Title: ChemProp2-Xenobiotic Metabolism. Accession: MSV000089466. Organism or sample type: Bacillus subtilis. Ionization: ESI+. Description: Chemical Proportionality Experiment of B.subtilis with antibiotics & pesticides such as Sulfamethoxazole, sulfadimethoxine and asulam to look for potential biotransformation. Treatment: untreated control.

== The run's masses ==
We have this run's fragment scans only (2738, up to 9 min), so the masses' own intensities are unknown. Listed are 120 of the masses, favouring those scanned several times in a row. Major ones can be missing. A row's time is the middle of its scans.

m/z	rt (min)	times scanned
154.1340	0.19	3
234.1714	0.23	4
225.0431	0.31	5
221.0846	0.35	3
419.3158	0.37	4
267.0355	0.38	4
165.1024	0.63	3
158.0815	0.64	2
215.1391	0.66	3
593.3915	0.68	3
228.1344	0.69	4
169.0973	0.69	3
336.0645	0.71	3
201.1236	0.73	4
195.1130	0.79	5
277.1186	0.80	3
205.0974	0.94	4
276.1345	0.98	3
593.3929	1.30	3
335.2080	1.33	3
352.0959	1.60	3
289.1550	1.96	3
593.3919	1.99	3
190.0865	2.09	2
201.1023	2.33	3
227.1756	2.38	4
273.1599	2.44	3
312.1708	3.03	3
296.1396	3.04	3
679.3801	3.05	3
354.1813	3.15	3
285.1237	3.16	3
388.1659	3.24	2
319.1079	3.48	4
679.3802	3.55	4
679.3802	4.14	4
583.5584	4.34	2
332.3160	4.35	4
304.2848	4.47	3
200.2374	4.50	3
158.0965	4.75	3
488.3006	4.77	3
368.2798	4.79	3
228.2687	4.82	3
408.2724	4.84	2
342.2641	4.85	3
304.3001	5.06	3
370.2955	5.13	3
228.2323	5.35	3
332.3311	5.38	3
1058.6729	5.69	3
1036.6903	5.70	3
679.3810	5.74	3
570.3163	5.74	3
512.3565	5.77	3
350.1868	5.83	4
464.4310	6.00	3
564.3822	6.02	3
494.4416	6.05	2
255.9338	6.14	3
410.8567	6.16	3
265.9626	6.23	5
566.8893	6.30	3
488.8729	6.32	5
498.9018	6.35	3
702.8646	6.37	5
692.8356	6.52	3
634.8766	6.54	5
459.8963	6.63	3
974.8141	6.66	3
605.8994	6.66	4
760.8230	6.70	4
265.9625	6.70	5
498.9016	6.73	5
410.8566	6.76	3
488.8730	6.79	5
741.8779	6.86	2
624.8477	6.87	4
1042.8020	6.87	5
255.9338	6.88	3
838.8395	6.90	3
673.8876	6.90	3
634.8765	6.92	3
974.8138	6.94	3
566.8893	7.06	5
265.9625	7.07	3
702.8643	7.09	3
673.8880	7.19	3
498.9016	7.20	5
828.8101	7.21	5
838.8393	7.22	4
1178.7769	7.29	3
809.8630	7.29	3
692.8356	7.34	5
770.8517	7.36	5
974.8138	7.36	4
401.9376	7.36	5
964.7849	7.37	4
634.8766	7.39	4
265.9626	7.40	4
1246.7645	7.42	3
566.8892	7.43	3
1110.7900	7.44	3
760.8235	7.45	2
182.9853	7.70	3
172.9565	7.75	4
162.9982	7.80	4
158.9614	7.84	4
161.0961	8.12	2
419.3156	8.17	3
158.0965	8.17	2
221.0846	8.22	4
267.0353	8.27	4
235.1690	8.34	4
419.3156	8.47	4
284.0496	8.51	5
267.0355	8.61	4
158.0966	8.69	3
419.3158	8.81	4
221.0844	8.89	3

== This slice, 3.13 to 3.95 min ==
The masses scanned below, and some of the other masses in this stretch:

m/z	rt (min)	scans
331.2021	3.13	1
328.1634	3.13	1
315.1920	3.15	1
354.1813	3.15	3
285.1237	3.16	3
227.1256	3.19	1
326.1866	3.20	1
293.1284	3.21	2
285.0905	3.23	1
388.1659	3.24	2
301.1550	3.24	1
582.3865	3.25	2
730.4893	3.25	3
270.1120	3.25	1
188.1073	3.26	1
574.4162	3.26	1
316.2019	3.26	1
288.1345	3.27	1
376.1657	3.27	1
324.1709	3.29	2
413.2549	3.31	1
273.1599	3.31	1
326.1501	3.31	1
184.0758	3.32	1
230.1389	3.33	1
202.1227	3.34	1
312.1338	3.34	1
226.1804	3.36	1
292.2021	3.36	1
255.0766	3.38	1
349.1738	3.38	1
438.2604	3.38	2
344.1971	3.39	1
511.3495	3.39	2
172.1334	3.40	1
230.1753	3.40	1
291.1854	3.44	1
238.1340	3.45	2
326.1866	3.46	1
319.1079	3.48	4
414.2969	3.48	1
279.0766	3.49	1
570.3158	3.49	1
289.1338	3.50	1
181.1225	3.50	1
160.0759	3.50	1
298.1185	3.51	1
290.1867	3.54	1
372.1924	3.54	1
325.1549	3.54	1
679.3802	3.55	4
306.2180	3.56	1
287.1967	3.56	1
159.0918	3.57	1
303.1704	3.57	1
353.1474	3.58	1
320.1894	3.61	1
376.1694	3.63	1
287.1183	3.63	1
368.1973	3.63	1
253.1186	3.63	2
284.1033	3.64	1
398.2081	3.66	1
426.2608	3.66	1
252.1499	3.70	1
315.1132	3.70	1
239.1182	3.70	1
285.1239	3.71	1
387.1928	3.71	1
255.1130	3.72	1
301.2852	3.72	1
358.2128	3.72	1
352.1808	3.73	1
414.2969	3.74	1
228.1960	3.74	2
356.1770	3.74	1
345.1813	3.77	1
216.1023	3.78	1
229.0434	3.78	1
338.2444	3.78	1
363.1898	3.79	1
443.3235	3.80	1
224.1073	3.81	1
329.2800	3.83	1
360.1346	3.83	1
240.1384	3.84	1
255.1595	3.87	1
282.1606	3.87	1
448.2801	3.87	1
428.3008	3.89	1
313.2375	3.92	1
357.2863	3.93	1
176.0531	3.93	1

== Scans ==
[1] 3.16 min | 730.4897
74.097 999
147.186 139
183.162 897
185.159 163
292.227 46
Ranked ion formulas (unconfirmed): C42H68NO9+, score 0.43. By mass alone: 74.097 C4H12N+.

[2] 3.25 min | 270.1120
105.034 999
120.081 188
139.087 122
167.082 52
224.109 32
[M+H]+ of C16H15NO3, probably N-Benzoyl-l-phenylalanine, O=C(NC(Cc1ccccc1)C(=O)O)c1ccccc1. (p = 0.87). Class: Carboxylic acids and derivatives.
Peak assignments: m/z 105.034 C7H5O+ benzoyl; m/z 120.081 C8H10N+ phenylalanine immonium
Structure candidates for C16H15NO3 [M+H]+, most likely first: N-Benzoyl-l-phenylalanine, O=C(NC(Cc1ccccc1)C(=O)O)c1ccccc1 87%; not listed 13%

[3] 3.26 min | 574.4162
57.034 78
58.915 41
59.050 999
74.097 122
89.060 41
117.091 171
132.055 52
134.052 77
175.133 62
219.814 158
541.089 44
C27H60NO11+; most likely C27H56O11 as [M+NH4]+. No structure assigned. (p = 0.76). Class: Organooxygen compounds.
Peak assignments: m/z 57.034 C3H5O+; m/z 59.050 C3H7O+; m/z 89.060 C4H9O2+; m/z 117.091 C6H13O2+; m/z 175.133 C9H19O3+
Structure candidates for C27H56O11 [M+NH4]+, most likely first: CC(O)COC(C)COC(C)COC(C)COC(C)COC(C)COC(C)COC(C)COC(CO)CO (in silico) 9%; CC(CO)OCC(C)OCC(C)OCC(C)OCC(C)OCC(C)OCC(C)OCCOCCOCCO (in silico) 3%; not listed 88%

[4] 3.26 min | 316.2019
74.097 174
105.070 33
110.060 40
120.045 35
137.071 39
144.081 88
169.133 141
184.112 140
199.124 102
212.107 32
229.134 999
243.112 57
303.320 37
Ranked ion formulas (unconfirmed): C18H26N3O2+, score 0.50. If right, neutral C18H25N3O2, [M+H]+. Assuming C18H26N3O2+: assigned product ions: 243.112 C14H15N2O2+, 229.134 C14H17N2O+, 199.124 C13H15N2+, 184.112 C13H14N+, 169.133 C9H17N2O+, 144.081 C10H10N+, 110.060 C6H8NO+, 74.097 C4H12N+.

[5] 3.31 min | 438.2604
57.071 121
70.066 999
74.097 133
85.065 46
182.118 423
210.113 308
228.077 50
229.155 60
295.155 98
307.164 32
C22H36N3O6+; most likely C22H35N3O6 as [M+H]+. No structure assigned. (p = 0.84). Class: Polypeptides.
Peak assignments: m/z 57.071 C4H9+; m/z 70.066 C4H8N+; m/z 74.097 C4H12N+; m/z 85.065 C5H9O+; m/z 182.118 C10H16NO2+; m/z 210.113 C11H16NO3+; m/z 228.077 C12H10N3O2+; m/z 229.155 C11H21N2O3+; m/z 295.155 C16H23O5+

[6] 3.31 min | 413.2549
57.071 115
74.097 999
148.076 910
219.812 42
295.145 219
Ranked ion formulas (unconfirmed): C23H33N4O3+, score 0.80. If right, neutral C23H32N4O3, [M+H]+. Assuming C23H33N4O3+: assigned product ions: 295.145 C18H19N2O2+, 148.076 C9H10NO+, 74.097 C4H12N+, 57.071 C4H9+.

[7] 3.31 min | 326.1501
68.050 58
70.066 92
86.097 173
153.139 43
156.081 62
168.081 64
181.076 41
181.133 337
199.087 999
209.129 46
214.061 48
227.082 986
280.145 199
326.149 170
[M+H]+ of C18H19N3O3, probably Cc1nc(C(=O)NC(C(=O)O)C(C)C)cc2c1[nH]c1ccccc12. (p = 0.74).
Peak assignments: m/z 68.050 C4H6N+; m/z 70.066 C4H8N+; m/z 86.097 C5H12N+; m/z 156.081 C11H10N+; m/z 168.081 C12H10N+; m/z 181.076 C12H9N2+ (*c1cc2c([nH]c3ccccc32)c(C)n1); m/z 199.087 C12H11N2O+; m/z 227.082 C13H11N2O2+; m/z 280.145 C17H18N3O+; m/z 326.149 C18H20N3O3+ precursor
Structure candidates for C18H19N3O3 [M+H]+, most likely first: Cc1nc(C(=O)NC(C(=O)O)C(C)C)cc2c1[nH]c1ccccc12 74%; not listed 26%

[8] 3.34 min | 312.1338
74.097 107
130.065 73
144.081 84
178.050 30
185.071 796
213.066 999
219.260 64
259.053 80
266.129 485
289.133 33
[M+H]+ of C17H17N3O3, probably CC(C)C(NC(=O)c1cc2c(cn1)[nH]c1ccccc12)C(=O)O. (p = 0.76).
Peak assignments: m/z 130.065 C9H8N+; m/z 144.081 C10H10N+; m/z 185.071 C11H9N2O+; m/z 213.066 C12H9N2O2+; m/z 266.129 C16H16N3O+
Structure candidates for C17H17N3O3 [M+H]+, most likely first: CC(C)C(NC(=O)c1cc2c(cn1)[nH]c1ccccc12)C(=O)O 76%; not listed 24%

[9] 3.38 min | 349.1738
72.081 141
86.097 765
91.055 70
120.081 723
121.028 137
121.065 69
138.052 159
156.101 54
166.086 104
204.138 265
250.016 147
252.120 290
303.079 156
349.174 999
C16H26N2NaO5+; most likely C16H26N2O5 as [M+Na]+. No structure assigned. (p = 0.93). Class: Carboxylic acids and derivatives. Another ion of the same compound would help confirm this.
Peak assignments: m/z 72.081 C4H10N+; m/z 86.097 C5H12N+; m/z 91.055 C7H7+; m/z 120.081 C8H10N+; m/z 121.028 C7H5O2+; m/z 121.065 C8H9O+; m/z 138.052 C5H9NNaO2+; m/z 166.086 C9H12NO2+; m/z 204.138 C13H18NO+; m/z 252.120 C11H19NNaO4+; m/z 349.174 C16H26N2NaO5+ precursor

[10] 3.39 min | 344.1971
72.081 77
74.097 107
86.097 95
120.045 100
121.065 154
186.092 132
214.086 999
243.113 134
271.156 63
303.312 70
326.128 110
Ion formula probably C19H26N3O3+. (p = 0.68).
Peak assignments: m/z 72.081 C4H10N+; m/z 74.097 C4H12N+; m/z 86.097 C5H12N+; m/z 120.045 C7H6NO+; m/z 121.065 C8H9O+; m/z 186.092 C12H12NO+; m/z 214.086 C13H12NO2+; m/z 243.113 C14H15N2O2+

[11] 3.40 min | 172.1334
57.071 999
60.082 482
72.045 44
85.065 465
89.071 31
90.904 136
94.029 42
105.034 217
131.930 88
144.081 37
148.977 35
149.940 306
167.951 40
C9H18NO2+; most likely C9H17NO2 as [M+H]+. No structure assigned. (p = 0.86).
Peak assignments: m/z 57.071 C4H9+; m/z 60.082 C3H10N+; m/z 72.045 C3H6NO+; m/z 85.065 C5H9O+

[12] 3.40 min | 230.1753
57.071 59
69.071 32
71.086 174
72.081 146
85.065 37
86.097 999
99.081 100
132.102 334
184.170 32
C12H24NO3+; most likely C12H23NO3 as [M+H]+. No structure assigned. (p = 0.98). Class: Carboxylic acids and derivatives.
Peak assignments: m/z 57.071 C4H9+; m/z 71.086 C5H11+; m/z 72.081 C4H10N+; m/z 86.097 C5H12N+; m/z 99.081 C6H11O+; m/z 132.102 C6H14NO2+

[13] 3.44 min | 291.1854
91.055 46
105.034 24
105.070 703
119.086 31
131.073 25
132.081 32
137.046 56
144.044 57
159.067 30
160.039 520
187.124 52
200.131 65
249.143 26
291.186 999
By mass alone: 105.070 C8H9+, 91.055 C7H7+.

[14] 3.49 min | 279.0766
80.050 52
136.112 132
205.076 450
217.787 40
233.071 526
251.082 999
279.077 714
C16H11N2O3+; most likely C16H10N2O3 as [M+H]+. No structure assigned. (p = 0.98).
Peak assignments: m/z 205.076 C14H9N2+; m/z 233.071 C15H9N2O+; m/z 251.082 C15H11N2O2+; m/z 279.077 C16H11N2O3+ precursor
Structure candidates for C16H10N2O3 [M+H]+, most likely first: 1-(furan-3-yl)-9H-pyrido[3,4-b]indole-3-carboxylic acid, O=C(O)c1cc2c([nH]c3ccccc32)c(-c2ccoc2)n1 24%; Dehydroxymethylflazine, O=C(O)c1cc2c([nH]c3ccccc32)c(-c2ccco2)n1 23%; O=C(O)C(=O)c1c[nH]c2c1ccc1c3ccccc3[nH]c12 4%; 11-oxo-5,10-dihydroindolo[3,2-b]quinoline-9-carboxylic acid, O=C(O)c1cccc2c1[nH]c1c(=O)c3ccccc3[nH]c12 3%; not listed 46%

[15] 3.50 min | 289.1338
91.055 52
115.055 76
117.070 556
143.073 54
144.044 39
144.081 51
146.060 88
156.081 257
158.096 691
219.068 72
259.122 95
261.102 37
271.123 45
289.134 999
Composition C19H17N2O+; not identified further. (p = 0.99).
Peak assignments: m/z 91.055 C7H7+; m/z 115.055 C9H7+; m/z 117.070 C9H9+; m/z 144.044 C9H6NO+; m/z 144.081 C10H10N+; m/z 146.060 C9H8NO+; m/z 156.081 C11H10N+; m/z 158.096 C11H12N+; m/z 219.068 C15H9NO+•; m/z 261.102 C17H13N2O+; m/z 271.123 C19H15N2+; m/z 289.134 C19H17N2O+ precursor

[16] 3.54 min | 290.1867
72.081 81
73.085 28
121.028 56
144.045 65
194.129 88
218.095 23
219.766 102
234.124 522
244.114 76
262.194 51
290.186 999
Ion formula probably C16H24N3O2+. (p = 0.69).
Peak assignments: m/z 72.081 C4H10N+; m/z 121.028 C7H5O2+; m/z 144.045 C9H6NO+; m/z 194.129 C10H16N3O+; m/z 234.124 C12H16N3O2+; m/z 290.186 C16H24N3O2+ precursor

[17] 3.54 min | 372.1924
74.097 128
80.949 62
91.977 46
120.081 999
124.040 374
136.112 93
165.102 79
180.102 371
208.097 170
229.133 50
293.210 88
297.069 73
C20H26N3O4+; most likely C20H25N3O4 as [M+H]+. No structure assigned. (p = 0.89). Class: Carboxylic acids and derivatives.
Peak assignments: m/z 74.097 C4H12N+; m/z 120.081 C8H10N+; m/z 124.040 C6H6NO2+; m/z 136.112 C9H14N+; m/z 180.102 C10H14NO2+; m/z 208.097 C11H14NO3+
Structure candidates for C20H25N3O4 [M+H]+, most likely first: CC(C)CC(NC(=O)c1ccco1)C(=O)NC(Cc1ccccc1)C(N)=O 48%; not listed 52%

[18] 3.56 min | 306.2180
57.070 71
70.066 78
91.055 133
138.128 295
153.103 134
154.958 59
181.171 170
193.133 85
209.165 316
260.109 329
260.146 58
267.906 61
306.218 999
C17H28N3O2+; most likely C17H27N3O2 as [M+H]+. No structure assigned. (p = 0.80).
Peak assignments: m/z 57.070 C4H9+; m/z 70.066 C4H8N+; m/z 91.055 C7H7+; m/z 138.128 C9H16N+; m/z 153.103 C8H13N2O+; m/z 181.171 C11H21N2+; m/z 193.133 C11H17N2O+; m/z 209.165 C12H21N2O+; m/z 306.218 C17H28N3O2+ precursor

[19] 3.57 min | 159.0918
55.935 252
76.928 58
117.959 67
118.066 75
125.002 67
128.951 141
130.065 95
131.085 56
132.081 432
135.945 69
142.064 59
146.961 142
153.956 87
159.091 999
Composition C10H11N2+; not identified further.

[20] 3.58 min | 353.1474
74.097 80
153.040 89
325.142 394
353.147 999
Composition C18H22N2NaO4+; not identified further. Another ion of the same compound would help confirm this.

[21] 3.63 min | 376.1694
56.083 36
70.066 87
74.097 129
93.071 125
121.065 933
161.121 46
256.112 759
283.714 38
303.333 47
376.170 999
Ranked ion formulas (unconfirmed): C19H26N3O3S+, score 0.59; C27H22NO+, score 0.41. If right, neutral C19H25N3O3S, [M+H]+. Assuming C19H26N3O3S+: assigned product ions: 256.112 C11H18N3O2S+, 121.065 C8H9O+, 93.071 C7H9+, 74.097 C4H12N+, 70.066 C4H8N+.

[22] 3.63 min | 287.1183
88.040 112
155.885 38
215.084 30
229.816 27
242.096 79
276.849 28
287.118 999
Neutral losses: CH3NO to 242.096. By mass alone: 88.040 C3H6NO2+.

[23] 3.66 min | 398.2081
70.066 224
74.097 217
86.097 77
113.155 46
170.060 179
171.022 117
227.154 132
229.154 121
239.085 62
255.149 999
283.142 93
By mass alone: 86.097 C5H12N+, 70.066 C4H8N+. Often a marker: 70.066 (proline immonium); isomers are possible.

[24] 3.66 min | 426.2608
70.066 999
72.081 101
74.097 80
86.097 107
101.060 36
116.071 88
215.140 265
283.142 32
By mass alone: 116.071 C5H10NO2+, 86.097 C5H12N+, 74.097 C4H12N+, 72.081 C4H10N+.

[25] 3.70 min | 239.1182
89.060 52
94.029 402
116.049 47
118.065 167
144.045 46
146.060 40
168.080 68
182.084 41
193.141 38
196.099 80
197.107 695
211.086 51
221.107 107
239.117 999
C15H15N2O+; most likely C15H14N2O as [M+H]+. No structure assigned. (p = 0.80).
Peak assignments: m/z 94.029 C5H4NO+; m/z 116.049 C8H6N+; m/z 118.065 C8H8N+; m/z 144.045 C9H6NO+; m/z 146.060 C9H8NO+; m/z 168.080 C12H10N+; m/z 197.107 C13H13N2+; m/z 211.086 C13H11N2O+; m/z 221.107 C15H13N2+; m/z 239.117 C15H15N2O+ precursor

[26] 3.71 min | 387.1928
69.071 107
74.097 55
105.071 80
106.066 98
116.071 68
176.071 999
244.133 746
Ion formula probably C21H27N2O5+. (p = 0.66).
Peak assignments: m/z 69.071 C5H9+; m/z 74.097 C4H12N+; m/z 105.071 C8H9+; m/z 106.066 C7H8N+; m/z 116.071 C5H10NO2+; m/z 176.071 C10H10NO2+; m/z 244.133 C15H18NO2+

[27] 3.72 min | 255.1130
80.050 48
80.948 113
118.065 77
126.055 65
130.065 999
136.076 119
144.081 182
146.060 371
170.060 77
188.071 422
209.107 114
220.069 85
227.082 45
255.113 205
Tentatively 3-(1H-indol-3-yl)-2-pyrrol-1-ylpropanoic acid, O=C(O)C(Cc1c[nH]c2ccccc12)n1cccc1 (C15H14N2O2, [M+H]+). (p = 0.70). Class: Indoles and derivatives.
Peak assignments: m/z 80.050 C5H6N+; m/z 118.065 C8H8N+; m/z 126.055 C6H8NO2+; m/z 130.065 C9H8N+; m/z 136.076 C8H10NO+; m/z 144.081 C10H10N+; m/z 146.060 C9H8NO+; m/z 170.060 C11H8NO+; m/z 188.071 C11H10NO2+; m/z 209.107 C14H13N2+; m/z 227.082 C13H11N2O2+; m/z 255.113 C15H15N2O2+ precursor
Structure candidates for C15H14N2O2 [M+H]+, most likely first: 3-(1H-indol-3-yl)-2-pyrrol-1-ylpropanoic acid, O=C(O)C(Cc1c[nH]c2ccccc12)n1cccc1 70%; not listed 30%

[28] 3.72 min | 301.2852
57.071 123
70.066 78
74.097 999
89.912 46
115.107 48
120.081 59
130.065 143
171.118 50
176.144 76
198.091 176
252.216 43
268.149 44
Ion formula probably C17H37N2O2+. This scan alone may not settle the call. (p = 0.86).
Peak assignments: m/z 57.071 C4H9+; m/z 70.066 C4H8N+; m/z 74.097 C4H12N+; m/z 120.081 C8H10N+

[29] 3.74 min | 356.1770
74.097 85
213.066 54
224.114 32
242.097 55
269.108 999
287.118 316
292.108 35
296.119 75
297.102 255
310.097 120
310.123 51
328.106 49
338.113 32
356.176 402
Ion formula probably C23H22N3O+. (p = 0.51).
Peak assignments: m/z 74.097 C4H12N+; m/z 242.097 C18H12N+; m/z 269.108 C19H13N2+; m/z 287.118 C19H15N2O+; m/z 296.119 C20H14N3+; m/z 297.102 C20H13N2O+; m/z 310.123 C22H16NO+; m/z 356.176 C23H22N3O+ precursor

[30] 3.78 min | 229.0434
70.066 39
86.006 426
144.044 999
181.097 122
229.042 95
[M+H]+ of C12H8N2OS, probably Indothiazinone, O=C(c1nccs1)c1c[nH]c2ccccc12. (p = 0.80). Class: Indoles and derivatives.
Peak assignments: m/z 86.006 C3H4NS+; m/z 144.044 C9H6NO+ (*C(=O)c1c[nH]c2ccccc12); m/z 229.042 C12H9N2OS+ precursor
Structure candidates for C12H8N2OS [M+H]+, most likely first: Indothiazinone, O=C(c1nccs1)c1c[nH]c2ccccc12 80%; not listed 20%

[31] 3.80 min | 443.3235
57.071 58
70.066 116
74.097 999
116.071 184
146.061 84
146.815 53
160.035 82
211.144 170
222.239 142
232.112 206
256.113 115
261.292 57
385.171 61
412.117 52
By mass alone: 116.071 C5H10NO2+, 74.097 C4H12N+.

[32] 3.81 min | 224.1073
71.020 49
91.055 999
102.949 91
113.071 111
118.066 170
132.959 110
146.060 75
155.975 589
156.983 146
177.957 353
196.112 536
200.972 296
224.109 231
C15H14NO+; most likely C15H13NO as [M+H]+. No structure assigned. (p = 0.81).
Peak assignments: m/z 91.055 C7H7+; m/z 118.066 C8H8N+; m/z 146.060 C9H8NO+; m/z 196.112 C14H14N+; m/z 224.109 C15H14NO+ precursor
Structure candidates for C15H13NO [M+H]+, most likely first: 4-phenylmethoxy-1H-indole, c1ccc(COc2cccc3[nH]ccc23)cc1 13%; 5-phenylmethoxy-1H-indole, c1ccc(COc2ccc3[nH]ccc3c2)cc1 4%; 7-Benzyloxyindole, c1ccc(COc2cccc3cc[nH]c23)cc1 4%; not listed 79%

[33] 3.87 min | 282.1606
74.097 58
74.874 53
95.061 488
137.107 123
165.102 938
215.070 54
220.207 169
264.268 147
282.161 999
Ion formula probably C17H20N3O+. (p = 0.77).
Peak assignments: m/z 74.097 C4H12N+; m/z 95.061 C5H7N2+; m/z 137.107 C8H13N2+; m/z 165.102 C9H13N2O+; m/z 282.161 C17H20N3O+ precursor
Structure candidates for C17H19N3O [M+H]+, most likely first: 3-butan-2-yl-6-(1H-indol-3-ylmethyl)-1H-pyrazin-2-one, CCC(C)c1ncc(Cc2c[nH]c3ccccc23)[nH]c1=O 34%; 6-(1H-indol-3-ylmethyl)-3-(2-methylpropyl)-1H-pyrazin-2-one, CC(C)Cc1ncc(Cc2c[nH]c3ccccc23)[nH]c1=O 11%; not listed 55%

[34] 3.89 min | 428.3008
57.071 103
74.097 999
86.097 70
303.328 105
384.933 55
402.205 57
Ion formula probably C23H42NO6+. This scan alone may not settle the call. (p = 0.90).
Peak assignments: m/z 57.071 C4H9+; m/z 74.097 C4H12N+; m/z 86.097 C5H12N+

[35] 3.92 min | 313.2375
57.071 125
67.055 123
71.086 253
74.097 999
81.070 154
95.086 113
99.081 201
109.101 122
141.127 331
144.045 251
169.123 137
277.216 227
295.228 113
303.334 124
C18H33O4+; most likely C18H32O4 as [M+H]+. No structure assigned. (p = 0.74).
Peak assignments: m/z 57.071 C4H9+; m/z 67.055 C5H7+; m/z 71.086 C5H11+; m/z 81.070 C6H9+; m/z 95.086 C7H11+; m/z 99.081 C6H11O+; m/z 109.101 C8H13+; m/z 141.127 C9H17O+; m/z 169.123 C10H17O2+; m/z 277.216 C18H29O2+; m/z 295.228 C18H31O3+

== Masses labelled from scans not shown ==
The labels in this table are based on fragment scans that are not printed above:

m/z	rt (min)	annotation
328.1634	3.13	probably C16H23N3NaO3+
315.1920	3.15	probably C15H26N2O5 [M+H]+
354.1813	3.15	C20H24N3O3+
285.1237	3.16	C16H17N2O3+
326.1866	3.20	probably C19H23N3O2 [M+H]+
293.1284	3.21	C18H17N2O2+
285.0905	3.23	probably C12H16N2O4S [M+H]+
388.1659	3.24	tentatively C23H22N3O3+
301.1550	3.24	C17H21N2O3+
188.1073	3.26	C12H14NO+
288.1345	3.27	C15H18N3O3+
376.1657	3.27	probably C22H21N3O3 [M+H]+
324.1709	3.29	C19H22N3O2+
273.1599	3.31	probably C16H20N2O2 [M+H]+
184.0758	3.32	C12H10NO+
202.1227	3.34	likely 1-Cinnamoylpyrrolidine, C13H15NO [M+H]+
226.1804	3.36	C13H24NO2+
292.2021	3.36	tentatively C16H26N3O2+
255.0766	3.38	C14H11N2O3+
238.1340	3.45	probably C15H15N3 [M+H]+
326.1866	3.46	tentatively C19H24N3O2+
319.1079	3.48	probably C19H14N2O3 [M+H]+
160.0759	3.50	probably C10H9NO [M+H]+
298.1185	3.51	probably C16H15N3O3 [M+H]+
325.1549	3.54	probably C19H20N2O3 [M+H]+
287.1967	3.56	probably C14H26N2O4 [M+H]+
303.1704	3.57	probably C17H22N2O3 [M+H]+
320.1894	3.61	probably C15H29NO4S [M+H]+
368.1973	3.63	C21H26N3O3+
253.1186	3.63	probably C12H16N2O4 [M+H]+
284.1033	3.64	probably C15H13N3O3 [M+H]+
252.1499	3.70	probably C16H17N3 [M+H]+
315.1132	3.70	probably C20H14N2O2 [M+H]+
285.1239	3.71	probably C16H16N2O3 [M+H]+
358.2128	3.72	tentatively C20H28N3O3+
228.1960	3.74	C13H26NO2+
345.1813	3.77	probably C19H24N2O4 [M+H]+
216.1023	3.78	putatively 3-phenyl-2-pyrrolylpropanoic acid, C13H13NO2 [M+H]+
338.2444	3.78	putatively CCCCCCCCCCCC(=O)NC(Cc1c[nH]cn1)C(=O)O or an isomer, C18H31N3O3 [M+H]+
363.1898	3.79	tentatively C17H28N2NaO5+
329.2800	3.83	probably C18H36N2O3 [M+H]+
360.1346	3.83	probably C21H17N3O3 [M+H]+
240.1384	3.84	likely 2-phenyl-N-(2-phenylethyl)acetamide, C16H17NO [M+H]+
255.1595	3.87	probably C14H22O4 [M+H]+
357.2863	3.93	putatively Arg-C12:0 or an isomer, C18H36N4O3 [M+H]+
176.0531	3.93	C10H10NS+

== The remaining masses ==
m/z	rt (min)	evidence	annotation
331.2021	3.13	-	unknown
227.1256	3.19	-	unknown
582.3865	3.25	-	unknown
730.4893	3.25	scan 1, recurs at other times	unknown (perhaps background, or a peak's tail)
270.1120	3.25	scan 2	likely N-Benzoyl-l-phenylalanine, C16H15NO3 [M+H]+
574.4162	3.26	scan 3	probably C27H56O11 [M+NH4]+
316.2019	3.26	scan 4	unknown
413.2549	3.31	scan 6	unknown
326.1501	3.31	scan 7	likely Cc1nc(C(=O)NC(C(=O)O)C(C)C)cc2c1[nH]c1ccccc12, C18H19N3O3 [M+H]+
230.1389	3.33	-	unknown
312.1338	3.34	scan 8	likely CC(C)C(NC(=O)c1cc2c(cn1)[nH]c1ccccc12)C(=O)O, C17H17N3O3 [M+H]+
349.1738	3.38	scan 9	probably C16H26N2O5 [M+Na]+
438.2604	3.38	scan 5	probably C22H35N3O6 [M+H]+
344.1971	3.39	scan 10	tentatively C19H26N3O3+
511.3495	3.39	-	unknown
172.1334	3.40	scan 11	probably C9H17NO2 [M+H]+
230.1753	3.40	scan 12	probably C12H23NO3 [M+H]+
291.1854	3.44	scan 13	unknown
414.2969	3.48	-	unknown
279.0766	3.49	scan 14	probably C16H10N2O3 [M+H]+
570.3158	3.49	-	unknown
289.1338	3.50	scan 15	C19H17N2O+
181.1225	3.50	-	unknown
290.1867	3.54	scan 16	tentatively C16H24N3O2+
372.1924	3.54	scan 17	probably C20H25N3O4 [M+H]+
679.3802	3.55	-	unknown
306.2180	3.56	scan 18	probably C17H27N3O2 [M+H]+
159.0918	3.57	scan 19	probably C10H11N2+
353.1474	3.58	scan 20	probably C18H22N2NaO4+
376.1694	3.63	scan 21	unknown
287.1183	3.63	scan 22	unknown
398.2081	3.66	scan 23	unknown
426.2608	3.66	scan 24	unknown
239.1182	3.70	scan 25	probably C15H14N2O [M+H]+
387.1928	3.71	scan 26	tentatively C21H27N2O5+
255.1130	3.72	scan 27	tentatively 3-(1H-indol-3-yl)-2-pyrrol-1-ylpropanoic acid, C15H14N2O2 [M+H]+
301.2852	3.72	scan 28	tentatively C17H37N2O2+
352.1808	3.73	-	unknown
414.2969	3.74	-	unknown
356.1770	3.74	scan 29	tentatively C23H22N3O+
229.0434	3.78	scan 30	likely Indothiazinone, C12H8N2OS [M+H]+
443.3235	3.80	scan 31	unknown
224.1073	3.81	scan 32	probably C15H13NO [M+H]+
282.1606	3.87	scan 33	tentatively C17H20N3O+
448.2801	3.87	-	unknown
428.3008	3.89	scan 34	tentatively C23H42NO6+
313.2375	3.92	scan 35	probably C18H32O4 [M+H]+